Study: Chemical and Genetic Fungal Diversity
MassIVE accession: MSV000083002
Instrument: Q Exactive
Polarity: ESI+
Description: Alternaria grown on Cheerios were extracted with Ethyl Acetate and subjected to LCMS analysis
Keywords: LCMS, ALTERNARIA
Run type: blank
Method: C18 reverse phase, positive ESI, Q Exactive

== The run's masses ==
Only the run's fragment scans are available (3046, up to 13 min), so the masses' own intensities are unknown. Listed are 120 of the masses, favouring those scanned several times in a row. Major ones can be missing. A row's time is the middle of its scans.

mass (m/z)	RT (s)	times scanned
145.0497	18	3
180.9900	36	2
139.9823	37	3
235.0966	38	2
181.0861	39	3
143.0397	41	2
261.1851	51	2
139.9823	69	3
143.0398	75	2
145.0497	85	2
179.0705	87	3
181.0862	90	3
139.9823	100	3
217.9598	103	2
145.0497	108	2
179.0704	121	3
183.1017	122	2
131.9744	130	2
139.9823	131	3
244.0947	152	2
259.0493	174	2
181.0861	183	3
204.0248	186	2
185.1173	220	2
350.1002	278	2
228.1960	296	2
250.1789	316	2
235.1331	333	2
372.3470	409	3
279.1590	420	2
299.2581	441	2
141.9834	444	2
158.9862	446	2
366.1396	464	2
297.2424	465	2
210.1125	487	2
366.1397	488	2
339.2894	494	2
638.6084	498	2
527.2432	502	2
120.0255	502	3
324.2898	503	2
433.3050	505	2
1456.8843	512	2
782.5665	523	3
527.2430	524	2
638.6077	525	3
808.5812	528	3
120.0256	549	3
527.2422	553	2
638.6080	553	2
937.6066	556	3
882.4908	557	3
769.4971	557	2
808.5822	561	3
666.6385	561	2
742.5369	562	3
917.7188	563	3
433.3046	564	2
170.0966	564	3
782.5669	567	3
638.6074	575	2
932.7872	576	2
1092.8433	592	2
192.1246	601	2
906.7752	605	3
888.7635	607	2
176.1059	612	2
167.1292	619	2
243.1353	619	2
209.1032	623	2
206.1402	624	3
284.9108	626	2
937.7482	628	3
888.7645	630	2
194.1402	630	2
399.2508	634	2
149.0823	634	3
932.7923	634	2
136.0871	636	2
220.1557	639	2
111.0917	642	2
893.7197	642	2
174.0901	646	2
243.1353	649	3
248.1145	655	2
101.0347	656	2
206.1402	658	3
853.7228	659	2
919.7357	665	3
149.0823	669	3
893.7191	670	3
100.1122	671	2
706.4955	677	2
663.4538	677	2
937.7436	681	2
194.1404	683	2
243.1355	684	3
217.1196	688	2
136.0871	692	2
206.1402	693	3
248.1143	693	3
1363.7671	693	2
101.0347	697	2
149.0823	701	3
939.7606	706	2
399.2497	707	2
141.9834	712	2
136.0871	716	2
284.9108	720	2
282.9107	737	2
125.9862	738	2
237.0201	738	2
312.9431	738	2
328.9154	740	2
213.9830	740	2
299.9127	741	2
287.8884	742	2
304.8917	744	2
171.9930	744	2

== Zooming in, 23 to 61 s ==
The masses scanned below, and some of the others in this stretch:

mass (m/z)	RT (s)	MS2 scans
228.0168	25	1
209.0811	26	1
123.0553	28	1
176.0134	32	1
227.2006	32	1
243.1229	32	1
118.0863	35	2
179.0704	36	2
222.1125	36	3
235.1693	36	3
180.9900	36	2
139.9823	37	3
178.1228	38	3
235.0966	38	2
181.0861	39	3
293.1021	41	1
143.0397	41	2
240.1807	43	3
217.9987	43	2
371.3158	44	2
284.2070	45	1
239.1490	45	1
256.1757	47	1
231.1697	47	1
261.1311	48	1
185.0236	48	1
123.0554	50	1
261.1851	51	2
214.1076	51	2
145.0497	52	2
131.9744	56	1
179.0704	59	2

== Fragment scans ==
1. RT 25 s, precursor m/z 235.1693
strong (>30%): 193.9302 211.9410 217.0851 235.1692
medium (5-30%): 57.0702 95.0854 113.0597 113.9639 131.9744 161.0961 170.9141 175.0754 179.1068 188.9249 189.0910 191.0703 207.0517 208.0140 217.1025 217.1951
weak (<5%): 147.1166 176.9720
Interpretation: Ion formula C15H23O2+; adduct and structure open. A better scan would help confirm this.

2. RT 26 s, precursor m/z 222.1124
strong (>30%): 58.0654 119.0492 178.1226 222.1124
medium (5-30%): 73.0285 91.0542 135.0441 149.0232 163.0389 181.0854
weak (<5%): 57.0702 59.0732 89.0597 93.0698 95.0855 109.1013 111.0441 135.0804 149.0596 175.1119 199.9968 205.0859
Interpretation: Ion formula C12H16NO3+; adduct and structure open.
Peak formulas, by exact mass: 57.0702: C4H9+; 58.0654: C3H8N+; 73.0285: C3H5O2+; 91.0542: C7H7+; 93.0698: C7H9+; 95.0855: C7H11+; 109.1013: C8H13+; 111.0441: C6H7O2+; 119.0492: C8H7O+; 135.0441: C8H7O2+; 135.0804: C9H11O+; 149.0232: C8H5O3+; 149.0596: C9H9O2+; 163.0389: C9H7O3+; 178.1226: C11H16NO+; 181.0854: C10H13O3+; 205.0859: C12H13O3+; 222.1124: C12H16NO3+ (precursor)

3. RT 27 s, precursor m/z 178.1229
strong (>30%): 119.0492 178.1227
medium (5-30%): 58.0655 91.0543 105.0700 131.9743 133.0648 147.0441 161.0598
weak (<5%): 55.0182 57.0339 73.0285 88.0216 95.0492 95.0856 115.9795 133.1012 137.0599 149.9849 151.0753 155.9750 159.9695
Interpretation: Ion formula C11H16NO+; adduct and structure open. Possibly formed in the source.
Peak formulas, by exact mass: 55.0182: C3H3O+; 57.0339: C3H5O+; 58.0655: C3H8N+; 91.0543: C7H7+; 95.0492: C6H7O+; 95.0856: C7H11+; 105.0700: C8H9+; 119.0492: C8H7O+; 133.0648: C9H9O+; 133.1012: C10H13+; 178.1227: C11H16NO+ (precursor)

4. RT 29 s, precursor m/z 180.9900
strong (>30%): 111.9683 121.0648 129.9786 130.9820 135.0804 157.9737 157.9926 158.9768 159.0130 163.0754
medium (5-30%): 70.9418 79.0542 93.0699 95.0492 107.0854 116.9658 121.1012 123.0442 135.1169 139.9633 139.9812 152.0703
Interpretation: No confident match or formula.

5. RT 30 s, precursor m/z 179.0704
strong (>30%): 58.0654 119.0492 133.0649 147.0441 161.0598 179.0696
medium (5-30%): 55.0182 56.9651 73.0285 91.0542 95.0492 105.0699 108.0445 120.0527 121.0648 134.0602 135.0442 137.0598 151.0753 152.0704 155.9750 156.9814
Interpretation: C10H11O3+; most likely C10H10O3 as [M+H]+. No structure assigned.
Peak formulas, by exact mass: 55.0182: C3H3O+; 73.0285: C3H5O2+; 91.0542: C7H7+; 95.0492: C6H7O+; 105.0699: C8H9+; 119.0492: C8H7O+; 121.0648: C8H9O+; 133.0649: C9H9O+; 135.0442: C8H7O2+; 137.0598: C8H9O2+; 147.0441: C9H7O2+; 151.0753: C9H11O2+; 161.0598: C10H9O2+; 179.0696: C10H11O3+ (precursor)

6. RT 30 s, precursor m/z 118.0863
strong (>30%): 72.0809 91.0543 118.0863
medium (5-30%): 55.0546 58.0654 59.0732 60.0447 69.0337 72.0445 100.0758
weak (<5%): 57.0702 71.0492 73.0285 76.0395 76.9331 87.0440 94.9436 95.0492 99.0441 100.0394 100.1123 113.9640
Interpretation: Ion formula C5H12NO2+; adduct and structure open.
Peak formulas, by exact mass: 55.0546: C4H7+; 57.0702: C4H9+; 58.0654: C3H8N+; 60.0447: C2H6NO+; 69.0337: C4H5O+; 71.0492: C4H7O+; 72.0445: C3H6NO+; 72.0809: C4H10N+; 73.0285: C3H5O2+; 76.0395: C2H6NO2+; 87.0440: C4H7O2+; 100.0758: C5H10NO+; 118.0863: C5H12NO2+ (precursor)

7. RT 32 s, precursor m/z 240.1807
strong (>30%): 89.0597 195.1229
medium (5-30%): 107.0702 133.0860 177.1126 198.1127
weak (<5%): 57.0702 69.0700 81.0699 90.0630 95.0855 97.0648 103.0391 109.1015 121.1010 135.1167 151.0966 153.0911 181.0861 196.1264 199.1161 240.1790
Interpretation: [M+NH4]+ of C10H22O5, probably 3,6,9,12-Tetraoxatetradecan-1-ol, CCOCCOCCOCCOCCO. Class: Organooxygen compounds.
Peak formulas, by exact mass: 89.0597: C4H9O2+; 107.0702: C4H11O3+; 151.0966: C6H15O4+; 177.1126: C8H17O4+; 195.1229: C8H19O5+; 240.1790: C10H26NO5+ (precursor)
Candidates for C10H22O5 [M+NH4]+, with the chance of each: 3,6,9,12-Tetraoxatetradecan-1-ol, CCOCCOCCOCCOCCO 72%; something else 28%

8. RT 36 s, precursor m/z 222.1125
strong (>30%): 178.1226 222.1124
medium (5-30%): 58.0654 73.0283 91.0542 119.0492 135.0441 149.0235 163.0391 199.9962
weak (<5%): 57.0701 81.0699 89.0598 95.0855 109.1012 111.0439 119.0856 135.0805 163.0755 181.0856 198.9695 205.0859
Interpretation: Ion formula C12H16NO3+; adduct and structure open.
Peak formulas, by exact mass: 57.0701: C4H9+; 58.0654: C3H8N+; 73.0283: C3H5O2+; 81.0699: C6H9+; 91.0542: C7H7+; 95.0855: C7H11+; 109.1012: C8H13+; 111.0439: C6H7O2+; 119.0492: C8H7O+; 119.0856: C9H11+; 135.0441: C8H7O2+; 135.0805: C9H11O+; 149.0235: C8H5O3+; 163.0391: C9H7O3+; 163.0755: C10H11O2+; 178.1226: C11H16NO+; 181.0856: C10H13O3+; 205.0859: C12H13O3+; 222.1124: C12H16NO3+ (precursor)

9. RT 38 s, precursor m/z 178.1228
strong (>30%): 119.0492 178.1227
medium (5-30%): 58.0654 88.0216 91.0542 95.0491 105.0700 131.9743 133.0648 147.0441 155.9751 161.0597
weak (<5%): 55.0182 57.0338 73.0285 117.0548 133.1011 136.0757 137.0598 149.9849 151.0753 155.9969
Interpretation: Ion formula C11H16NO+; adduct and structure open. Possibly formed in the source.
Peak formulas, by exact mass: 55.0182: C3H3O+; 57.0338: C3H5O+; 58.0654: C3H8N+; 91.0542: C7H7+; 95.0491: C6H7O+; 105.0700: C8H9+; 119.0492: C8H7O+; 133.0648: C9H9O+; 133.1011: C10H13+; 136.0757: C8H10NO+; 178.1227: C11H16NO+ (precursor)

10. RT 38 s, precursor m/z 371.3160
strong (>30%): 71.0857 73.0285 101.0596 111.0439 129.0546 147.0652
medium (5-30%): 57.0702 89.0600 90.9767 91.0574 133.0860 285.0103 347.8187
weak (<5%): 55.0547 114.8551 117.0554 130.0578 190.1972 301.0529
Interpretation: Level 3: C22H42O4 | [M+H]+ | Di(2-ethylhexyl) adipate or isomer | CCCCC(CC)COC(=O)CCCCC(=O)OCC(CC)CCCC. Class: Fatty Acyls.
Peak formulas, by exact mass: 55.0547: C4H7+; 57.0702: C4H9+; 71.0857: C5H11+; 101.0596: C5H9O2+; 111.0439: C6H7O2+; 129.0546: C6H9O3+; 147.0652: C6H11O4+

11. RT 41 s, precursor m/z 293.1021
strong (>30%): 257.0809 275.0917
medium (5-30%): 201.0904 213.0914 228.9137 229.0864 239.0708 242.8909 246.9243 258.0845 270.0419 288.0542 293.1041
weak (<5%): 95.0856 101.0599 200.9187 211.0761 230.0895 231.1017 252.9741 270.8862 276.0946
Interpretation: Formula C15H16O6, ion [M+H]+. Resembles Altenuene (COc1cc(O)c2c(c1)C1=CC(O)C(O)CC1(C)OC2=O) but not peak for peak; possibly an isomer. Compound class: Organoheterocyclic compounds / Benzopyrans.
Peak formulas, by exact mass: 201.0904: C13H13O2+; 211.0761: C14H11O2+; 213.0914: C14H13O2+; 229.0864: C14H13O3+; 231.1017: C14H15O3+; 239.0708: C15H11O3+; 257.0809: C15H13O4+; 275.0917: C15H15O5+; 293.1041: C15H17O6+ (precursor)

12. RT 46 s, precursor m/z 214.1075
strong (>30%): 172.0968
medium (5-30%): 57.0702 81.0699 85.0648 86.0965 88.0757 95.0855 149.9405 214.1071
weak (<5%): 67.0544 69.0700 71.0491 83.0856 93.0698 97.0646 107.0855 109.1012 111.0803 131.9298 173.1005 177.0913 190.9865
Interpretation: Ion formula C10H16NO4+; adduct and structure open.
Peak formulas, by exact mass: 57.0702: C4H9+; 81.0699: C6H9+; 85.0648: C5H9O+; 86.0965: C5H12N+; 88.0757: C4H10NO+; 95.0855: C7H11+; 172.0968: C8H14NO3+; 214.1071: C10H16NO4+ (precursor)

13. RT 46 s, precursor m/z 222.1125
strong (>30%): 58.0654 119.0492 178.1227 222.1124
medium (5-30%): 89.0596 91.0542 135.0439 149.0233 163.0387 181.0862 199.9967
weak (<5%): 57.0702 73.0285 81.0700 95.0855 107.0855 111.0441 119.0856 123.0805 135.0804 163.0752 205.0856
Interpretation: Ion formula C12H16NO3+; adduct and structure open.
Peak formulas, by exact mass: 57.0702: C4H9+; 58.0654: C3H8N+; 73.0285: C3H5O2+; 81.0700: C6H9+; 91.0542: C7H7+; 95.0855: C7H11+; 107.0855: C8H11+; 111.0441: C6H7O2+; 119.0492: C8H7O+; 119.0856: C9H11+; 123.0805: C8H11O+; 135.0439: C8H7O2+; 135.0804: C9H11O+; 149.0233: C8H5O3+; 163.0387: C9H7O3+; 163.0752: C10H11O2+; 178.1227: C11H16NO+; 181.0862: C10H13O3+; 205.0856: C12H13O3+; 222.1124: C12H16NO3+ (precursor)

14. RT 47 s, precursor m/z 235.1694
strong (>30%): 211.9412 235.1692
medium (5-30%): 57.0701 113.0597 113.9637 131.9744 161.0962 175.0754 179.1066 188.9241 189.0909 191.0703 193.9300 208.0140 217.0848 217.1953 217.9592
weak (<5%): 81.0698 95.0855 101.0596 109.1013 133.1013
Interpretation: Ion formula C15H23O2+; adduct and structure open. A better scan would help confirm this.

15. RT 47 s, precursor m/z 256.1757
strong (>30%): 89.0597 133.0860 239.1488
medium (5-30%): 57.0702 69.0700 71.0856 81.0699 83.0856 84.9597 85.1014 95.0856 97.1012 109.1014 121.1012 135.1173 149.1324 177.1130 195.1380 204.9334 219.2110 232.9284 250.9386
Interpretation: Tentative composition C10H26NO6+.
Peak formulas, by exact mass: 57.0702: C4H9+; 69.0700: C5H9+; 71.0856: C5H11+; 81.0699: C6H9+; 83.0856: C6H11+; 85.1014: C6H13+; 89.0597: C4H9O2+; 95.0856: C7H11+; 97.1012: C7H13+; 109.1014: C8H13+; 121.1012: C9H13+; 133.0860: C6H13O3+; 177.1130: C8H17O4+; 239.1488: C10H23O6+
Candidates for C10H22O6 [M+NH4]+, with the chance of each: pentaethylene glycol, OCCOCCOCCOCCOCCO 32%; something else 68%

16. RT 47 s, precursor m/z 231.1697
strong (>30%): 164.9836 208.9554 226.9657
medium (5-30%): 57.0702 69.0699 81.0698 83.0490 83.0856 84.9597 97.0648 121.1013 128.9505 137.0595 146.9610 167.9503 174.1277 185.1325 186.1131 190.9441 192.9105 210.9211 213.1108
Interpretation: Ion formula C11H23N2O3+; adduct and structure open. A better scan would help confirm this. Some main peaks are unassigned, so the spectrum may be mixed.

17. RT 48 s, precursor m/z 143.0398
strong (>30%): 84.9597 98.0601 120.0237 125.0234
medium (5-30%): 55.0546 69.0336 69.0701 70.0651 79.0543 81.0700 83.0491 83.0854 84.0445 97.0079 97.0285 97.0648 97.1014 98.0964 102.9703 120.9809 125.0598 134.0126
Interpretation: Low-mass fragments fit 98.0601 C5H8NO+, 97.0648 C6H9O+, 84.0445 C4H6NO+, 83.0491 C5H7O+, 81.0700 C6H9+, 79.0543 C6H7+, 70.0651 C4H8N+, 69.0701 C5H9+, 69.0336 C4H5O+.

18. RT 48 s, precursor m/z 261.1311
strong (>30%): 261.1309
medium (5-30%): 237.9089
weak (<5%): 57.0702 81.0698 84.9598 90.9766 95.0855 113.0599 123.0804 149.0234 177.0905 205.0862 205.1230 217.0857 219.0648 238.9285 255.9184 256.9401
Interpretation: Ion formula C10H22NaO6+; adduct and structure open. Another ion of the same compound would help confirm this.

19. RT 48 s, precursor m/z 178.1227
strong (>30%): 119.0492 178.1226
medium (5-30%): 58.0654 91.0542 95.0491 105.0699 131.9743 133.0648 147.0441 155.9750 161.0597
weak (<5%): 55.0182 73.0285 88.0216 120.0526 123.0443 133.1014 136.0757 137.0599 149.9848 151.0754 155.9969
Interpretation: Ion formula C11H16NO+; adduct and structure open. Possibly formed in the source.
Peak formulas, by exact mass: 55.0182: C3H3O+; 58.0654: C3H8N+; 91.0542: C7H7+; 95.0491: C6H7O+; 105.0699: C8H9+; 119.0492: C8H7O+; 133.0648: C9H9O+; 133.1014: C10H13+; 136.0757: C8H10NO+; 178.1226: C11H16NO+ (precursor)

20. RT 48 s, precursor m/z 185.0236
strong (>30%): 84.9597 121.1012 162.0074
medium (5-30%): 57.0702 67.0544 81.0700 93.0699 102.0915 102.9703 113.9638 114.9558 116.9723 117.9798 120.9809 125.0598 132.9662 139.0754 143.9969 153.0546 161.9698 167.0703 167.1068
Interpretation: Tentative composition C11H5O3+. Possibly formed in the source. Some main peaks are unassigned, so the spectrum may be mixed.

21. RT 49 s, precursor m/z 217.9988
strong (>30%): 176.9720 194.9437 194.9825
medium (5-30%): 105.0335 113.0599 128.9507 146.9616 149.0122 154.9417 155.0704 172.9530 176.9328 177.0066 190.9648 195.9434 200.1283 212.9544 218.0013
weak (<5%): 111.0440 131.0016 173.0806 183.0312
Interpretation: Likely inorganic or metal-containing ion.

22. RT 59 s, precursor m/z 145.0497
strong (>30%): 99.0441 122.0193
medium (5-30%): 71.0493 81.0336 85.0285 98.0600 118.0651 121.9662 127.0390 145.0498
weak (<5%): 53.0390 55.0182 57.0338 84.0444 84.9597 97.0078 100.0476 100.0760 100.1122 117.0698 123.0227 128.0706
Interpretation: Ion formula C6H9O4+; adduct and structure open.
Peak formulas, by exact mass: 71.0493: C4H7O+; 81.0336: C5H5O+; 85.0285: C4H5O2+; 99.0441: C5H7O2+; 127.0390: C6H7O3+; 145.0498: C6H9O4+ (precursor)

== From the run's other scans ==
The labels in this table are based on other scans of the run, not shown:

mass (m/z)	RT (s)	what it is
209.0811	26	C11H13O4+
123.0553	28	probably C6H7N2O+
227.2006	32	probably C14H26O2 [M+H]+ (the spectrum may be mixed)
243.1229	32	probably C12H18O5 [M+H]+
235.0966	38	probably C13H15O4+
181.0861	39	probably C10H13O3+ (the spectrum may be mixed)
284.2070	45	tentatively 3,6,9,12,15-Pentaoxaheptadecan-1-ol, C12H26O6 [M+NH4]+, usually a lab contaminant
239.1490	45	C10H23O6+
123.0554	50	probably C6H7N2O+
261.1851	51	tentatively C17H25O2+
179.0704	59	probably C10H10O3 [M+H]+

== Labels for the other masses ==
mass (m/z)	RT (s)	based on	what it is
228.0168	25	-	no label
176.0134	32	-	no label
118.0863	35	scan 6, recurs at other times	C5H12NO2+ (perhaps background, or a peak's tail)
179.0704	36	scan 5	probably C10H10O3 [M+H]+
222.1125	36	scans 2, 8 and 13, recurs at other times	C12H16NO3+ (perhaps background, or a peak's tail)
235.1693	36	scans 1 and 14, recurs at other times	probably C15H23O2+ (perhaps background, or a peak's tail)
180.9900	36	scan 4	no label
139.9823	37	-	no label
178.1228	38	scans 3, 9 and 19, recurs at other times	C11H16NO+ (perhaps background, or a peak's tail)
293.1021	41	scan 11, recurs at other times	tentatively Altenuene or an isomer, C15H16O6 [M+H]+ (perhaps background, or a peak's tail)
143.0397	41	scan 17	no label
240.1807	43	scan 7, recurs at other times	likely 3,6,9,12-Tetraoxatetradecan-1-ol, C10H22O5 [M+NH4]+, usually a lab contaminant (perhaps background, or a peak's tail)
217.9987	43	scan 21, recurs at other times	probably an inorganic or metal-containing ion (perhaps background, or a peak's tail)
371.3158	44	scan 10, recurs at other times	tentatively Di(2-ethylhexyl) adipate or an isomer, C22H42O4 [M+H]+, usually a lab contaminant (perhaps background, or a peak's tail)
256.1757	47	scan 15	tentatively C10H26NO6+
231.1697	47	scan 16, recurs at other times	probably C11H23N2O3+ (the spectrum may be mixed) (perhaps background, or a peak's tail)
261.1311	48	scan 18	probably C10H22NaO6+
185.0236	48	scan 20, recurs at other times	tentatively C11H5O3+ (the spectrum may be mixed) (perhaps background, or a peak's tail)
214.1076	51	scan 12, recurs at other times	C10H16NO4+ (perhaps background, or a peak's tail)
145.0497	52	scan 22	C6H9O4+
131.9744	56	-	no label